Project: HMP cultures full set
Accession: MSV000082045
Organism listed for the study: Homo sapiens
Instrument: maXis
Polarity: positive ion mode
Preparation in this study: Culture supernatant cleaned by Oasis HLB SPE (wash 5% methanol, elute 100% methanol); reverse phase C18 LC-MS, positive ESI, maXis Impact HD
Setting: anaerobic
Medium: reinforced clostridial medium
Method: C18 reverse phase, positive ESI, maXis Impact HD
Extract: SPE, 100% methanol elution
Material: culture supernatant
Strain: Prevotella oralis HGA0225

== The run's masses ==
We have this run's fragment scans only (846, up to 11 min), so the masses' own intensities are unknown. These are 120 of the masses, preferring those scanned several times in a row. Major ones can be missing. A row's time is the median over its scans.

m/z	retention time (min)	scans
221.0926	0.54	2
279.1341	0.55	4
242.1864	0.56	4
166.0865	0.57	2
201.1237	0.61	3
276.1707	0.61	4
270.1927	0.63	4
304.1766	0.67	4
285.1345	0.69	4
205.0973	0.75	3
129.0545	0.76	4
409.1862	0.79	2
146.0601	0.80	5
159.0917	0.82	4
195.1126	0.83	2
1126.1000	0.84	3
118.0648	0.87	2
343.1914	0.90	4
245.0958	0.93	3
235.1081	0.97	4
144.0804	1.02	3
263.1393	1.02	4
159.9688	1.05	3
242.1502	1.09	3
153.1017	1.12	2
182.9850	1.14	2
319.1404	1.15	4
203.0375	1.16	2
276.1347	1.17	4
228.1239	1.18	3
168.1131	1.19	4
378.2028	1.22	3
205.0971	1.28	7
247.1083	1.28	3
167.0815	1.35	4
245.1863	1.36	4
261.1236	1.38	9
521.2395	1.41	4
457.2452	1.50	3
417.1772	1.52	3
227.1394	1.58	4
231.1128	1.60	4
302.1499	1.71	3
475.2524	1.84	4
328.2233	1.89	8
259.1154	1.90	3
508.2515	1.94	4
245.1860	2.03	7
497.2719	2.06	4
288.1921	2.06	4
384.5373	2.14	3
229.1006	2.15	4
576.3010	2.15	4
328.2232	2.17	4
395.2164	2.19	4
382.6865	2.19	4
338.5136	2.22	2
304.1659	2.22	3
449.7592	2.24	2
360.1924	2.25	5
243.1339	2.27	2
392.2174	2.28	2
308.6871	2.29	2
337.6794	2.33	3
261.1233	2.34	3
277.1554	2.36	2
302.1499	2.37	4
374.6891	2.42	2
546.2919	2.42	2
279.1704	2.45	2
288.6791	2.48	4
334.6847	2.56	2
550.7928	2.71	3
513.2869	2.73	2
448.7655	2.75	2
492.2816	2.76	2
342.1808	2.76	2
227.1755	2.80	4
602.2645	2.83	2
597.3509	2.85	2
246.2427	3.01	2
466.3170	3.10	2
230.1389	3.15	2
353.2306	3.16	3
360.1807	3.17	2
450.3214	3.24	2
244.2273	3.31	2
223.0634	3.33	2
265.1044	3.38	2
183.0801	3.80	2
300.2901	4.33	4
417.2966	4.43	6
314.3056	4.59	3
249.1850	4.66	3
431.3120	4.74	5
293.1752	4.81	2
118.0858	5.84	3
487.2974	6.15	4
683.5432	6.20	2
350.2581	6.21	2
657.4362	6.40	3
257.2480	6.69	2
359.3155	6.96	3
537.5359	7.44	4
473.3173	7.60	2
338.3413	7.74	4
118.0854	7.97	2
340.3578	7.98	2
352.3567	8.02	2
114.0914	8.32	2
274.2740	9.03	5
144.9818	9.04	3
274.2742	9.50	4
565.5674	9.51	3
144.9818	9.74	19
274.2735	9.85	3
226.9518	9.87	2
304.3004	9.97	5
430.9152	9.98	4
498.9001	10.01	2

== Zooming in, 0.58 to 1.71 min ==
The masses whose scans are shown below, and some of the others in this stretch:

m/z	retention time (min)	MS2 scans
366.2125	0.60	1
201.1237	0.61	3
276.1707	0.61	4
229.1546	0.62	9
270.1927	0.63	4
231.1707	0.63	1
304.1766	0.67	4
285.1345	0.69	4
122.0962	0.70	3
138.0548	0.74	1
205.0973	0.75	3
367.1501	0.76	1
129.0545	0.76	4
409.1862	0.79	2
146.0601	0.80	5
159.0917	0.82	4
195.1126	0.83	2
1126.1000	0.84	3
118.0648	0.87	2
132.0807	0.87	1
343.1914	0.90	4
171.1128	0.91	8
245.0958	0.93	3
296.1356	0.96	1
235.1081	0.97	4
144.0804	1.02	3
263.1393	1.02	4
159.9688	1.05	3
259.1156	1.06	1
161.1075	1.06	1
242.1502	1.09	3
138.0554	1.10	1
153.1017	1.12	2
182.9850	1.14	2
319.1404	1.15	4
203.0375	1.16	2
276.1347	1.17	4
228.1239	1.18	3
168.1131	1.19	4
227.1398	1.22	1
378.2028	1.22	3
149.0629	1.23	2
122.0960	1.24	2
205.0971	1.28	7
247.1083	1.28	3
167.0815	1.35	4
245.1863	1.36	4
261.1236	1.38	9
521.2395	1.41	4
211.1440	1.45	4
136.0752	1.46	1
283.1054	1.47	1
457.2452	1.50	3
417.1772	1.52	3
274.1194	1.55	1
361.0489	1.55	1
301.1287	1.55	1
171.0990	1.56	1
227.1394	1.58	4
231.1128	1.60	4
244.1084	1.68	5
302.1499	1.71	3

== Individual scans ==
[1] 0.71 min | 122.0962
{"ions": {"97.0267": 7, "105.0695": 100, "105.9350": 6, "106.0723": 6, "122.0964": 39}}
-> The ion is C8H12N+.
Annotated peaks:
- 105.0695 C8H9+ (NH3 lost)
- 122.0964 precursor

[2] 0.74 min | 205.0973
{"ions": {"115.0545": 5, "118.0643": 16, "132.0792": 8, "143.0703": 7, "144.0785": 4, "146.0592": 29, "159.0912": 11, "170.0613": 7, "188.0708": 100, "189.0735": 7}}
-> Tryptophan, C11H12N2O2, [M+H]+, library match (level 2). SMILES NC(Cc1c[nH]c2ccccc12)C(=O)O Ambiguous: O=C(O)CNCc1c[nH]c2ccccc12 fits too.
Annotated peaks:
- 115.0545 C9H7+ (C2H6N2O2 lost)
- 118.0643 C8H8N+ (C3H5NO2 lost)
- 132.0792 C9H10N+ (C2H3NO2 lost)
- 146.0592 C9H8NO+ (C2H5NO lost)
- 159.0912 C10H11N2+ (CH2O2 lost)
- 188.0708 C11H10NO2+ (NH3 lost)

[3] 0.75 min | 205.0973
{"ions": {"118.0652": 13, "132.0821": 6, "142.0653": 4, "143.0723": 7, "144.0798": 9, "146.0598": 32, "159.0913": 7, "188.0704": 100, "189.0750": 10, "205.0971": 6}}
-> Level 2: Tryptophan | C11H12N2O2 | [M+H]+ | c1cccc2[nH]cc(CC(N)C(=O)O)c12 Could also be O=C(O)CNCc1c[nH]c2ccccc12.
Annotated peaks:
- 118.0652 C8H8N+ (C3H5NO2 lost)
- 142.0653 C10H8N+ (CH5NO2 lost)
- 144.0798 C10H10N+ (CH3NO2 lost)
- 146.0598 C9H8NO+ (C2H5NO lost)
- 159.0913 C10H11N2+ (CH2O2 lost)
- 188.0704 C11H10NO2+ (NH3 lost)
- 205.0971 precursor

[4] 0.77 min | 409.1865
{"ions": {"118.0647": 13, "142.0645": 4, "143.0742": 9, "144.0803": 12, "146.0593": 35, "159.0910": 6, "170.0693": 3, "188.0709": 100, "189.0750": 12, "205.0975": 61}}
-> Comes out with scan 2, and together they fit one molecule, C11H12N2O2, as [M+H]+ there and [2M+H]+ here. The ion is then C22H25N4O4+.
Annotated peaks:
- 118.0647 C8H8N+
- 144.0803 C10H10N+
- 146.0593 C9H8NO+
- 159.0910 C10H11N2+
- 188.0709 C11H10NO2+
- 205.0975 C11H13N2O2+

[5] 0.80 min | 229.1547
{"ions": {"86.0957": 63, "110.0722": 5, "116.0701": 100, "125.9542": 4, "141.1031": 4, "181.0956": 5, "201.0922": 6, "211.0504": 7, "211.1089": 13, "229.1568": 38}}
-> Ion C11H21N2O3+, likely [M+H]+ of C11H20N2O3; structure open. Likely class: Carboxylic acids and derivatives.
Annotated peaks:
- 86.0957 C5H12N+
- 116.0701 C5H10NO2+
- 181.0956 C9H13N2O2+
Structure candidates for C11H20N2O3 [M+H]+, most likely first:
- H-Ile-Pro-OH, CCC(C)C(N)C(=O)N1CCCC1C(=O)O (0.18)
- Leucylproline, CC(C)CC(N)C(=O)N1CCCC1C(=O)O (0.09)
- not listed (0.73)

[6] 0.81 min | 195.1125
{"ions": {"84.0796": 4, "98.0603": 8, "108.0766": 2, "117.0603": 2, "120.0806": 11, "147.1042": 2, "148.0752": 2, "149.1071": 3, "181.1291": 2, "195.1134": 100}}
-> The ion is C10H15N2O2+.
Annotated peaks:
- 84.0796 C5H10N+
- 98.0603 C5H8NO+ (C5H7NO lost)
- 120.0806 C8H10N+ (C2H5NO2 lost)
- 148.0752 C9H10NO+ (CH5NO lost)
- 149.1071 C9H13N2+ (CH2O2 lost)
- 195.1134 precursor

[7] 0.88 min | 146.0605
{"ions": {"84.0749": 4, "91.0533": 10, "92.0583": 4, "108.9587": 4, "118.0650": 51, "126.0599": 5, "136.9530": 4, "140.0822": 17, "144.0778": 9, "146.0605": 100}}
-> The ion is C9H8NO+.
Annotated peaks:
- 91.0533 C7H7+ (C2HNO lost)
- 118.0650 C8H8N+ (CO lost)
- 146.0605 precursor

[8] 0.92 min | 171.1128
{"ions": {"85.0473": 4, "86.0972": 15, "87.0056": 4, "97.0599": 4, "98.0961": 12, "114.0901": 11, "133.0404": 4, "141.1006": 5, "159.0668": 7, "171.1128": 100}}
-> Ion C8H15N2O2+, likely [M+H]+ of C8H14N2O2; structure open.
Annotated peaks:
- 86.0972 C5H12N+ (C3H3NO2 lost)
- 98.0961 C6H12N+ (C2H3NO2 lost)
- 114.0901 C6H12NO+ (C2H3NO lost)
- 141.1006 C7H13N2O+ (CH2O lost)
- 171.1128 precursor

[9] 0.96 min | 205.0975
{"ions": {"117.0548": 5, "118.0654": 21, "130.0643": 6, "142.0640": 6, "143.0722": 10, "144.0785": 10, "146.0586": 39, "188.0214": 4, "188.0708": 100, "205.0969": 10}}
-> C11H12N2O2, [M+H]+: Tryptophan or an isomer (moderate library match). NC(Cc1c[nH]c2ccccc12)C(=O)O The spectrum does not separate it from O=C(O)CNCc1c[nH]c2ccccc12.
Annotated peaks:
- 118.0654 C8H8N+ (C3H5NO2 lost)
- 130.0643 C9H8N+ (C2H5NO2 lost)
- 142.0640 C10H8N+ (CH5NO2 lost)
- 146.0586 C9H8NO+ (C2H5NO lost)
- 188.0708 C11H10NO2+ (NH3 lost)
- 205.0969 precursor

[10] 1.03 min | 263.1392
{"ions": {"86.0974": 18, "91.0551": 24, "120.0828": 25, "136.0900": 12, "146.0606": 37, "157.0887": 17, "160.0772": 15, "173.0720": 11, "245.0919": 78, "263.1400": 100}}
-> Ion formula probably C14H19N2O3+. A better scan would help confirm this.

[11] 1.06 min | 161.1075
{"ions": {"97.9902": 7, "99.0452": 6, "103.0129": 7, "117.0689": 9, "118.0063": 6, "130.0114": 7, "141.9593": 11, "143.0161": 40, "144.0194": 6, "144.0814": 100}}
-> Ion C10H13N2+, likely [M+H]+ of C10H12N2; structure open.
Annotated peaks:
- 117.0689 C9H9+ (CH4N2 lost)
- 144.0814 C10H10N+ (NH3 lost)
Structure candidates for C10H12N2 [M+H]+, most likely first:
- Anatabine, C1=CCC(c2cccnc2)NC1 (0.07)
- NC1c2cnccc2CC12CC2 (0.05)
- Tryptamine, NCCc1c[nH]c2ccccc12 (0.05)
- not listed (0.83)

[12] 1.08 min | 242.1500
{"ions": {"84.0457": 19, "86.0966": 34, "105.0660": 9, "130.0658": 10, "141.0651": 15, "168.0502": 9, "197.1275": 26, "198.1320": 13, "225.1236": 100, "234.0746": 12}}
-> Ion formula probably C11H20N3O3+.
Annotated peaks:
- 86.0966 C5H12N+
- 105.0660 C3H9N2O2+
- 130.0658 C9H8N+
- 141.0651 C6H9N2O2+
- 197.1275 C10H17N2O2+ (CH3NO lost)
- 225.1236 C11H17N2O3+ (NH3 lost)

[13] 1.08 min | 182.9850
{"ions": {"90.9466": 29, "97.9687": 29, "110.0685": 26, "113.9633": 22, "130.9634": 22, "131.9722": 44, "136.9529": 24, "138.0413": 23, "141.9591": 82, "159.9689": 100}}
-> Likely inorganic or metal-containing ion. A better scan would help confirm this.

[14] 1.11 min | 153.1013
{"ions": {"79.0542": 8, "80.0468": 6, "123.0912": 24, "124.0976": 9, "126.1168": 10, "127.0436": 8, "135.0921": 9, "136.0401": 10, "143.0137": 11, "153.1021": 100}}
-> The ion is C8H13N2O+. A better scan would help confirm this.

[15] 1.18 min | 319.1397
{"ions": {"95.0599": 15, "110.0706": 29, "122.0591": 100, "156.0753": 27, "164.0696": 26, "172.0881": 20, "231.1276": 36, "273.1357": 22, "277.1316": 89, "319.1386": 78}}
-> Ion C15H19N4O4+, likely [M+H]+ of C15H18N4O4; structure open. Likely class: Carboxylic acids and derivatives.
Annotated peaks:
- 95.0599 C5H7N2+
- 110.0706 C5H8N3+
- 122.0591 C7H8NO+
- 156.0753 C6H10N3O2+
- 164.0696 C9H10NO2+
- 172.0881 C12H12O+•
- 273.1357 C14H17N4O2+ (CH2O2 lost)
- 319.1386 precursor
Structure candidates for C15H18N4O4 [M+H]+, most likely first:
- CC(=O)c1cccn1CCC(=O)NC(Cc1cnc[nH]1)C(=O)O (in silico) (0.17)
- not listed (0.83)

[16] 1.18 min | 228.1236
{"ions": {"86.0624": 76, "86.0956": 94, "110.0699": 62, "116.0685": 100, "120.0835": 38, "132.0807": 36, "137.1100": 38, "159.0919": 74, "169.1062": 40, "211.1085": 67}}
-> Ion formula probably C11H18NO4+. A better scan would help confirm this. Much of the strong signal is not assigned to this ion.

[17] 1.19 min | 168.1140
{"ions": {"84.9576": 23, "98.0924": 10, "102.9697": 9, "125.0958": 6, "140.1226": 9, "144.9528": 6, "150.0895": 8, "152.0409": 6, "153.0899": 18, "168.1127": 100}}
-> The ion is C8H14N3O+. A better scan would help confirm this.

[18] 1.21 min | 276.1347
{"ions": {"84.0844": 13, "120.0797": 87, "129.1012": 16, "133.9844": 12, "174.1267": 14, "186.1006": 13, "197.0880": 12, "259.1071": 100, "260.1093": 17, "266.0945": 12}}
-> Ion formula probably C14H18N3O3+.
Annotated peaks:
- 120.0797 C8H10N+
- 129.1012 C6H13N2O+
- 174.1267 C12H16N+
- 186.1006 C11H12N3+ (C3H6O3 lost)
- 259.1071 C14H15N2O3+ (NH3 lost)

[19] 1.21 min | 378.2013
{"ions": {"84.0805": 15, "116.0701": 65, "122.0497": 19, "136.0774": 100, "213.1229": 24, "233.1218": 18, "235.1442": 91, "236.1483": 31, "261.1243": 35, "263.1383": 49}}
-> Ion formula probably C19H28N3O5+.
Annotated peaks:
- 84.0805 C5H10N+
- 116.0701 C5H10NO2+
- 213.1229 C10H17N2O3+
- 235.1442 C13H19N2O2+
- 261.1243 C14H17N2O3+
- 263.1383 C14H19N2O3+
Structure candidates for C19H27N3O5 [M+H]+, most likely first:
- Val-Tyr-Pro, CC(C)C(N)C(=O)NC(Cc1ccc(O)cc1)C(=O)N1CCCC1C(=O)O (0.29)
- Tyr-Val-Pro, CC(C)C(NC(=O)C(N)Cc1ccc(O)cc1)C(=O)N1CCCC1C(=O)O (0.10)
- not listed (0.61)

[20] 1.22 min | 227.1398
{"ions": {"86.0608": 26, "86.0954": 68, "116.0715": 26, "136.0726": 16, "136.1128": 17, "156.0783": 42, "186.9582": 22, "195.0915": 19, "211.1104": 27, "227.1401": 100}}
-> Ion formula probably C11H19N2O3+. A better scan would help confirm this.

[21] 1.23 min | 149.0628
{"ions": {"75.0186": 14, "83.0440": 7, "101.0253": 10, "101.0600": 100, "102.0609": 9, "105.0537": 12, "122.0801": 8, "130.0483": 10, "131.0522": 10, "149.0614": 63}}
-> Ion C6H13O2S+, likely [M+H]+ of C6H12O2S; structure open.
Annotated peaks:
- 101.0600 C5H9O2+ (CH4S lost)
- 131.0522 C6H11OS+ (H2O lost)
- 149.0614 precursor
Structure candidates for C6H12O2S [M+H]+, most likely first:
- CCOC(=O)CCSC (0.32)
- S-methyl 3-hydroxypentanethioate, CCC(O)CC(=O)SC (0.08)
- S-methyl 4-hydroxypentanethioate, CSC(=O)CCC(C)O (0.05)
- not listed (0.55)

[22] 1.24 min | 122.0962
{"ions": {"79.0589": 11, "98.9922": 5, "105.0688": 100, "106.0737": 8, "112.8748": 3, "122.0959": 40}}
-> The ion is C8H12N+. A better scan would help confirm this.
Annotated peaks:
- 105.0688 C8H9+ (NH3 lost)
- 122.0959 precursor

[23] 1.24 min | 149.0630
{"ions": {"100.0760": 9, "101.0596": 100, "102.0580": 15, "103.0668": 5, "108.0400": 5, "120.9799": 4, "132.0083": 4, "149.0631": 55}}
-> Ion C6H13O2S+, likely [M+H]+ of C6H12O2S; structure open.
Annotated peaks:
- 101.0596 C5H9O2+ (CH4S lost)
- 149.0631 precursor
Structure candidates for C6H12O2S [M+H]+, most likely first:
- 3-(Methylthio)propyl acetate, CSCCCOC(C)=O (0.18)
- CCOC(=O)CCSC (0.05)
- not listed (0.77)

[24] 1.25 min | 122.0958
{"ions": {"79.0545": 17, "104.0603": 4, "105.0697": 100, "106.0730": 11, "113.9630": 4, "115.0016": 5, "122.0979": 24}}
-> The ion is C8H12N+.
Annotated peaks:
- 79.0545 C6H7+ (C2H5N lost)
- 105.0697 C8H9+ (NH3 lost)

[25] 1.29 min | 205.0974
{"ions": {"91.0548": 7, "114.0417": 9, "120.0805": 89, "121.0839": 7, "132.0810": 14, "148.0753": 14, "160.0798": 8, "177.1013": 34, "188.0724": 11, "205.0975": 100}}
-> The ion is C11H13N2O2+.
Annotated peaks:
- 91.0548 C7H7+
- 120.0805 C8H10N+ (C3H3NO2 lost)
- 132.0810 C9H10N+ (C2H3NO2 lost)
- 148.0753 C9H10NO+ (C2H3NO lost)
- 177.1013 C10H13N2O+ (CO lost)
- 205.0975 precursor

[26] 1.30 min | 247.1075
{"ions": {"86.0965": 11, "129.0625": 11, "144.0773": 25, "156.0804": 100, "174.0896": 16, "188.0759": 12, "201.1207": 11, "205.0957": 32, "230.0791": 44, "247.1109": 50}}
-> Ion C13H15N2O3+, likely [M+H]+ of C13H14N2O3; structure open.
Annotated peaks:
- 156.0804 C11H10N+ (C2H5NO3 lost)
- 174.0896 C11H12NO+ (C2H3NO2 lost)
- 205.0957 C11H13N2O2+ (C2H2O lost)
- 230.0791 C13H12NO3+ (NH3 lost)

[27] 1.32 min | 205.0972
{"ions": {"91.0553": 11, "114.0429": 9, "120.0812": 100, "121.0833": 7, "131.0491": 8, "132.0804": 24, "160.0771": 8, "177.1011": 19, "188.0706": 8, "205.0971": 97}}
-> The ion is C11H13N2O2+.
Annotated peaks:
- 120.0812 C8H10N+ (C3H3NO2 lost)
- 131.0491 C9H7O+ (C2H6N2O lost)
- 132.0804 C9H10N+ (C2H3NO2 lost)
- 177.1011 C10H13N2O+ (CO lost)
- 188.0706 C11H10NO2+ (NH3 lost)
- 205.0971 precursor

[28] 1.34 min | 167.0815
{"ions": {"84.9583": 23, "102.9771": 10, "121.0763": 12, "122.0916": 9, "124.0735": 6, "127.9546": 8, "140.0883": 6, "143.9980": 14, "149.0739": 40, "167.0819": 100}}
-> Ion formula probably C8H11N2O2+.

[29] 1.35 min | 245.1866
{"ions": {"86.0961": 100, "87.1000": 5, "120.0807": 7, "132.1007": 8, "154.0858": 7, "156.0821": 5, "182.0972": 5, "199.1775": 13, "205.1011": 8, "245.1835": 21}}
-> Ion C12H25N2O3+, likely [M+H]+ of C12H24N2O3; structure open. Likely class: Carboxylic acids and derivatives.
Annotated peaks:
- 86.0961 C5H12N+
- 120.0807 C8H10N+
- 132.1007 C6H14NO2+
- 245.1835 precursor
Structure candidates for C12H24N2O3 [M+H]+, most likely first:
- Leucylleucine, CC(C)CC(N)C(=O)NC(CC(C)C)C(=O)O (0.14)
- H-Leu-Ile-OH, CCC(C)C(NC(=O)C(N)CC(C)C)C(=O)O (0.10)
- H-Ile-Leu-OH, CCC(C)C(N)C(=O)NC(CC(C)C)C(=O)O (0.07)
- not listed (0.69)

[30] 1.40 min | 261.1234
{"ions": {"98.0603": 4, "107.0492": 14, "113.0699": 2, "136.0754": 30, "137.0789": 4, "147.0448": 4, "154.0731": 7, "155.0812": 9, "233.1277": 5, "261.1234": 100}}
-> [M+H]+ of C14H16N2O3. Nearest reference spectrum cyclo(tyrosyl-prolyl), O=C1C(Cc2ccc(O)cc2)N=C(O)C2CCCN12; the fit is partial, so an isomer is as likely.
Annotated peaks:
- 98.0603 C5H8NO+
- 107.0492 C7H7O+
- 113.0699 C5H9N2O+
- 136.0754 C8H10NO+
- 147.0448 C9H7O2+
- 154.0731 C7H10N2O2+•
- 155.0812 C7H11N2O2+
- 233.1277 C13H17N2O2+ (CO lost)
- 261.1234 precursor

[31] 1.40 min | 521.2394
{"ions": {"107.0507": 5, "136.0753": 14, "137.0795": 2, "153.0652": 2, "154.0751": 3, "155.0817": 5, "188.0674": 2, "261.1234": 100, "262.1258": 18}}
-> Appears at about the same time as scan 30, and the two masses fit one molecule, C14H16N2O3, as [M+H]+ there and [2M+H]+ here. So this ion is probably C28H33N4O6+.
Annotated peaks:
- 136.0753 C8H10NO+
- 155.0817 C7H11N2O2+
- 261.1234 C14H17N2O3+

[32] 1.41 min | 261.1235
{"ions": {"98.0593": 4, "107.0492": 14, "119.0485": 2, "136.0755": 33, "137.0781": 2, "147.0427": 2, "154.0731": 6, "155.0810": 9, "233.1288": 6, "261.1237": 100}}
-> Formula C14H16N2O3, ion [M+H]+. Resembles cyclo(tyrosyl-prolyl) (c1cc(CC2N=C(O)C3CCCN3C2=O)ccc1O) but not peak for peak; possibly an isomer.
Annotated peaks:
- 98.0593 C5H8NO+
- 107.0492 C7H7O+
- 119.0485 C8H7O+
- 136.0755 C8H10NO+
- 147.0427 C9H7O2+
- 154.0731 C7H10N2O2+•
- 155.0810 C7H11N2O2+
- 233.1288 C13H17N2O2+ (CO lost)
- 261.1237 precursor

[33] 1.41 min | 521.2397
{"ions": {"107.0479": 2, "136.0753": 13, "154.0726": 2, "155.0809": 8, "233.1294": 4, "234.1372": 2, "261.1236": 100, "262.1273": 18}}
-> Appears at about the same time as scan 30, and together they fit one molecule, C14H16N2O3, as [M+H]+ there and [2M+H]+ here. The ion is then C28H33N4O6+.
Annotated peaks:
- 136.0753 C8H10NO+
- 155.0809 C7H11N2O2+
- 233.1294 C13H17N2O2+
- 261.1236 C14H17N2O3+

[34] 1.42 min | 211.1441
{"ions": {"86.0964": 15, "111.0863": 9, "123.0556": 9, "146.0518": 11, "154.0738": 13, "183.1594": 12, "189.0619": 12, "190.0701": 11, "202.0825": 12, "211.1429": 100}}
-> Ion formula probably C11H19N2O2+.

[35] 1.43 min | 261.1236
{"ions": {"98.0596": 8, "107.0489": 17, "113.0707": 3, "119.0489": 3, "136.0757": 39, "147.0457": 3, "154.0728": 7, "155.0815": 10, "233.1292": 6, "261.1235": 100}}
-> Tentative: cyclo(tyrosyl-prolyl) (C14H16N2O3, [M+H]+), O=C1C(Cc2ccc(O)cc2)N=C(O)C2CCCN12, or a close isomer.
Annotated peaks:
- 98.0596 C5H8NO+
- 107.0489 C7H7O+
- 113.0707 C5H9N2O+
- 119.0489 C8H7O+
- 136.0757 C8H10NO+
- 154.0728 C7H10N2O2+•
- 155.0815 C7H11N2O2+
- 233.1292 C13H17N2O2+ (CO lost)
- 261.1235 precursor

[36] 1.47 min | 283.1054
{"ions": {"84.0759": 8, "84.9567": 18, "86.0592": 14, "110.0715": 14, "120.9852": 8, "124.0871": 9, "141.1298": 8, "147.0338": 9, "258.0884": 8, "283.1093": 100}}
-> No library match. No confident formula. Low-mass fragments fit 86.0592 C4H8NO+.

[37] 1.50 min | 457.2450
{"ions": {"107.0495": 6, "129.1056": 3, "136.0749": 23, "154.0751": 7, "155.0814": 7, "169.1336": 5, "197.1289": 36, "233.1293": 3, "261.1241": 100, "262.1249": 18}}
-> [M+H]+ of C24H32N4O5; a weak lead is Mabetailiamide, CC(C)C1NC(=O)C2CCCN2C(=O)C(Cc2ccc(O)cc2)NC(=O)C2CCCN2C1=O or something close to it. Likely class: Carboxylic acids and derivatives.
Annotated peaks:
- 107.0495 C7H7O+
- 136.0749 C8H10NO+
- 155.0814 C7H11N2O2+
- 169.1336 C9H17N2O+
- 197.1289 C10H17N2O2+
- 261.1241 C14H17N2O3+

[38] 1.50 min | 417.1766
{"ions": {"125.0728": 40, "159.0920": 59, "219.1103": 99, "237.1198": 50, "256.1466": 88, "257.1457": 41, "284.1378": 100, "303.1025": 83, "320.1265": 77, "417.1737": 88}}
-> Ion C20H25N4O6+, likely [M+H]+ of C20H24N4O6; structure open.
Annotated peaks:
- 159.0920 C10H11N2+
- 237.1198 C7H17N4O5+
- 256.1466 C17H20O2+•
- 284.1378 C16H18N3O2+
- 417.1737 precursor
Structure candidates for C20H24N4O6 [M+H]+, most likely first:
- O=C(O)CC(NC(=O)C(Cc1c[nH]c2ccccc12)NC(=O)C1CCCN1)C(=O)O (0.15)
- NC(Cc1c[nH]c2ccccc12)C(=O)N1CCCC1C(=O)NC(CC(=O)O)C(=O)O (0.09)
- not listed (0.76)

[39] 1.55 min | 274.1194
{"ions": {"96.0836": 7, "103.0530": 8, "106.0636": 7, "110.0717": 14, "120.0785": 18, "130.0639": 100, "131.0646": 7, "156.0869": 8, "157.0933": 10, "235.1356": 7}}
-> Ion C14H16N3O3+, likely [M+H]+ of C14H15N3O3; structure open. A better scan would help confirm this.
Annotated peaks:
- 103.0530 C8H7+
- 106.0636 C7H8N+
- 110.0717 C5H8N3+
- 130.0639 C9H8N+

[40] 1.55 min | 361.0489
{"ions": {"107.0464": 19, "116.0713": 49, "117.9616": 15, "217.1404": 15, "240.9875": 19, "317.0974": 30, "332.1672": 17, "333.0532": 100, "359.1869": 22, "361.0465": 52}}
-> Ion formula probably C16H13N2O6S+.

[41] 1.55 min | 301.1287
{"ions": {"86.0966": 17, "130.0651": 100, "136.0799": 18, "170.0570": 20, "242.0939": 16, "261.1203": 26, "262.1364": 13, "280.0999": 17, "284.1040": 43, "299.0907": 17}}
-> Ion formula probably C15H17N4O3+.
Annotated peaks:
- 86.0966 C5H12N+
- 130.0651 C9H8N+
- 170.0570 C9H6N4+•
- 284.1040 C15H14N3O3+ (NH3 lost)

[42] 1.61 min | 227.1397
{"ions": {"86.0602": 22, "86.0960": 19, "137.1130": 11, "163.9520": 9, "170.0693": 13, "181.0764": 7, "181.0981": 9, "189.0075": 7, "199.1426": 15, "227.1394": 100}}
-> The ion is C11H19N2O3+. A better scan would help confirm this.

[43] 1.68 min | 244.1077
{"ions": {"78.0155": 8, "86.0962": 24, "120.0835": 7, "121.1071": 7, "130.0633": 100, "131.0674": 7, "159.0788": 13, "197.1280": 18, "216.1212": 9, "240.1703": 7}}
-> Ion C13H14N3O2+, likely [M+H]+ of C13H13N3O2; structure open. Much of the strong signal is not assigned to this ion.

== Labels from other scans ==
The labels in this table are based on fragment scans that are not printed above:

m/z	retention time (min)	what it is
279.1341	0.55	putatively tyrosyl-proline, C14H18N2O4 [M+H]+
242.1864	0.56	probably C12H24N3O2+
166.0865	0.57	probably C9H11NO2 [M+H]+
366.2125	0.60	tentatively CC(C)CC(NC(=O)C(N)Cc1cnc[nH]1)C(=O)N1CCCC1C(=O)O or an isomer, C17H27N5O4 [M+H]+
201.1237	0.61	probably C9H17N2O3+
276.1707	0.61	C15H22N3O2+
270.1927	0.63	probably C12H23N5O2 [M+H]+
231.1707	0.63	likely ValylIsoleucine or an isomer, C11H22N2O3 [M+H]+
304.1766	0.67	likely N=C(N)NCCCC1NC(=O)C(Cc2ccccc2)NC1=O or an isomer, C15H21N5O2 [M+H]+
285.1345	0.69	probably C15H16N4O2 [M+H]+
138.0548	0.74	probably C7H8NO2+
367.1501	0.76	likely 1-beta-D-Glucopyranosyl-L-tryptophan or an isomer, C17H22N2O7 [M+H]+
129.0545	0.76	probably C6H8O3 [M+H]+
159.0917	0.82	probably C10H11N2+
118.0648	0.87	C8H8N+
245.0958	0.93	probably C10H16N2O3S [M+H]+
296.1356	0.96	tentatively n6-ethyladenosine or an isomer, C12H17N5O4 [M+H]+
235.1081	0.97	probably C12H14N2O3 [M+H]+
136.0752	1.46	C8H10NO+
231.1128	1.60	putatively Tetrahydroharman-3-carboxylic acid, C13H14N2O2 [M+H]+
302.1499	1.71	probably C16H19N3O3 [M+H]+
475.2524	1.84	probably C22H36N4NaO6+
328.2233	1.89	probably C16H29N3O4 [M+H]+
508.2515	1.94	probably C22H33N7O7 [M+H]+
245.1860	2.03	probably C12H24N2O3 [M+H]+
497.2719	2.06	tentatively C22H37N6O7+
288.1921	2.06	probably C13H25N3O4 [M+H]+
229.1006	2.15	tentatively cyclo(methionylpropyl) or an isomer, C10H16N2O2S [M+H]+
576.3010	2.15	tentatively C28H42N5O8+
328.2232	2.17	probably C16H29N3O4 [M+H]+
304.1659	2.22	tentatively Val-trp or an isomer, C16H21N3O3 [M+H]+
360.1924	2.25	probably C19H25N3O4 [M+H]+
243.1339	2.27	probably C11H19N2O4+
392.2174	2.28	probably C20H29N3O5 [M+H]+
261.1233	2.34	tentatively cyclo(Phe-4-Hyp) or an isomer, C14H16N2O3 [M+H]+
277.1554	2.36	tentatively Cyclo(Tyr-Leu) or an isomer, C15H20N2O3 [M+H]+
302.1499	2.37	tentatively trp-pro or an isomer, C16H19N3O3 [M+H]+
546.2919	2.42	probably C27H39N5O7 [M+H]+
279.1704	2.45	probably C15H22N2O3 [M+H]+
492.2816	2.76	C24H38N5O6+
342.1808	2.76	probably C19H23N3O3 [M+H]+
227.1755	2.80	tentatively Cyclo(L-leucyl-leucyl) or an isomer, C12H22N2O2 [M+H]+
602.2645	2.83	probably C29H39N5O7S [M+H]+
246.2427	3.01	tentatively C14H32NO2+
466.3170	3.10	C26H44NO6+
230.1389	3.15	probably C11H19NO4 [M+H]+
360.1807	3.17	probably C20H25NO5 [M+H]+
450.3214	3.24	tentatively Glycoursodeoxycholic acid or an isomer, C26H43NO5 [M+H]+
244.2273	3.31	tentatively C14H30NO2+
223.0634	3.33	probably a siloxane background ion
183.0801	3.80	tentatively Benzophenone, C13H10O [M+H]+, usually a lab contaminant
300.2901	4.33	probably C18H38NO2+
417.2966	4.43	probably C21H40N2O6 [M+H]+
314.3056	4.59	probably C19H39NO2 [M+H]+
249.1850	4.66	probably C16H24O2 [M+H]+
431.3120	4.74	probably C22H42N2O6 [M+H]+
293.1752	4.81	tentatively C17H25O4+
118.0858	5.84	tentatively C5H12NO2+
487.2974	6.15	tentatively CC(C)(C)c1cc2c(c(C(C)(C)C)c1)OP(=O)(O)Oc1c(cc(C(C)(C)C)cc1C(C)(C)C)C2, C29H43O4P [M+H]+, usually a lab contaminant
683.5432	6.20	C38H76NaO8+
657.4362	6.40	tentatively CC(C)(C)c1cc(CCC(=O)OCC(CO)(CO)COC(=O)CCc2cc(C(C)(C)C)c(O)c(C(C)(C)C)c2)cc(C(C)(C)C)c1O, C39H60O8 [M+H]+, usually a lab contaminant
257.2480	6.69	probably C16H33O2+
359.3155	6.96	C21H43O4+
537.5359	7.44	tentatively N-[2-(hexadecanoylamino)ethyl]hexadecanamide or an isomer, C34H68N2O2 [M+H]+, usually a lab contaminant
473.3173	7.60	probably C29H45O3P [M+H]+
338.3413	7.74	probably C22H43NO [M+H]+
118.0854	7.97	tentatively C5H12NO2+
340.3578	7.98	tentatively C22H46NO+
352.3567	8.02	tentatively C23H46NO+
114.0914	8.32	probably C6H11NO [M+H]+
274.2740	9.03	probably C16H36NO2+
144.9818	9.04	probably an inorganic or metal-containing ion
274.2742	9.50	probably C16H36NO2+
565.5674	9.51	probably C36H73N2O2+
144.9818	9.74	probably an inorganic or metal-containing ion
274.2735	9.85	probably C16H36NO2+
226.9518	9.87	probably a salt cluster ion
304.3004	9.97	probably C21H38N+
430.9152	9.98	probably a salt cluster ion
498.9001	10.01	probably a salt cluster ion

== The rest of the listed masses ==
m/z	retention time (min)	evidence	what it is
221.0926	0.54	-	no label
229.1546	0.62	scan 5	probably C11H20N2O3 [M+H]+
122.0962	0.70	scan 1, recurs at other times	C8H12N+ (perhaps background, or a peak's tail)
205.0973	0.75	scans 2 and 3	putatively Tryptophan or an isomer, C11H12N2O2 [M+H]+
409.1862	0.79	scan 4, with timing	probably [2M+H]+ of the molecule that gives 205.0973 (putatively Tryptophan or an isomer)
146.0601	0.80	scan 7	C9H8NO+
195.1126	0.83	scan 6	C10H15N2O2+
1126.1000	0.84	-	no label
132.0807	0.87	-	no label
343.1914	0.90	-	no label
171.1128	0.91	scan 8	probably C8H14N2O2 [M+H]+
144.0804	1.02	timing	probably [M+H-NH3]+ of the molecule that gives 161.1075 (C10H12N2)
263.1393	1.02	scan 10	tentatively C14H19N2O3+
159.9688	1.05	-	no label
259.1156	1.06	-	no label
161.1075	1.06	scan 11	probably C10H12N2 [M+H]+
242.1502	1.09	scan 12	tentatively C11H20N3O3+
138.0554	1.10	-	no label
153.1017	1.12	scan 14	probably C8H13N2O+
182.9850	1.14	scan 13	probably an inorganic or metal-containing ion
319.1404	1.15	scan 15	probably C15H18N4O4 [M+H]+
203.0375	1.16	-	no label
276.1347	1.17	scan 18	tentatively C14H18N3O3+
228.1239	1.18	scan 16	tentatively C11H18NO4+ (the spectrum may be mixed)
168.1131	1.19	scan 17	probably C8H14N3O+
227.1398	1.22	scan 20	tentatively C11H19N2O3+
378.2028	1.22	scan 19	tentatively C19H28N3O5+
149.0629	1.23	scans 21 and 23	probably C6H12O2S [M+H]+
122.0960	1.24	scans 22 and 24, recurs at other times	probably C8H12N+ (perhaps background, or a peak's tail)
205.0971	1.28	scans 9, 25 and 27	tentatively Tryptophan or an isomer, C11H12N2O2 [M+H]+
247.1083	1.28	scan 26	probably C13H14N2O3 [M+H]+
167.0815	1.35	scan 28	tentatively C8H11N2O2+
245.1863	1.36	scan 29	probably C12H24N2O3 [M+H]+
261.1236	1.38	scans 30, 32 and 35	tentatively cyclo(tyrosyl-prolyl) or an isomer, C14H16N2O3 [M+H]+
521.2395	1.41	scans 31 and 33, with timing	probably [2M+H]+ of the molecule that gives 261.1236 (tentatively cyclo(tyrosyl-prolyl) or an isomer)
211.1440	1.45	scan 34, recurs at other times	tentatively C11H19N2O2+ (perhaps background, or a peak's tail)
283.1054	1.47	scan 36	no label
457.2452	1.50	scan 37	tentatively Mabetailiamide or an isomer, C24H32N4O5 [M+H]+
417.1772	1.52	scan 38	probably C20H24N4O6 [M+H]+
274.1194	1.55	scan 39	probably C14H15N3O3 [M+H]+
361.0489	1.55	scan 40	tentatively C16H13N2O6S+
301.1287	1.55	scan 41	tentatively C15H17N4O3+
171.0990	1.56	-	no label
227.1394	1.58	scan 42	probably C11H19N2O3+
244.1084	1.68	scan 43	probably C13H13N3O2 [M+H]+ (the spectrum may be mixed)
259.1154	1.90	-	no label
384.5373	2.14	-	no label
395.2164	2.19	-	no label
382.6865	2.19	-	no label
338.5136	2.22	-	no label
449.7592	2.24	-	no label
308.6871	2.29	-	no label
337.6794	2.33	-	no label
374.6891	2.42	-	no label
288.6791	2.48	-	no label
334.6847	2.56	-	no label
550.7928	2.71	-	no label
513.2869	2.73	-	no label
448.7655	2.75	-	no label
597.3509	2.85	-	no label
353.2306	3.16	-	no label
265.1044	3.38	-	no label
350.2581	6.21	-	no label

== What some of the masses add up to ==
- At 0.75 min, 2 masses probably come from one molecule, putatively Tryptophan or an isomer (C11H12N2O2): 205.0973 [M+H]+ and 409.1862 [2M+H]+.
- At 1.06 min, 2 masses probably come from one molecule, C10H12N2: 161.1075 [M+H]+ and 144.0804 [M+H-NH3]+.
- At 1.38 min, 2 masses probably come from one molecule, tentatively cyclo(tyrosyl-prolyl) or an isomer (C14H16N2O3): 261.1236 [M+H]+ and 521.2395 [2M+H]+.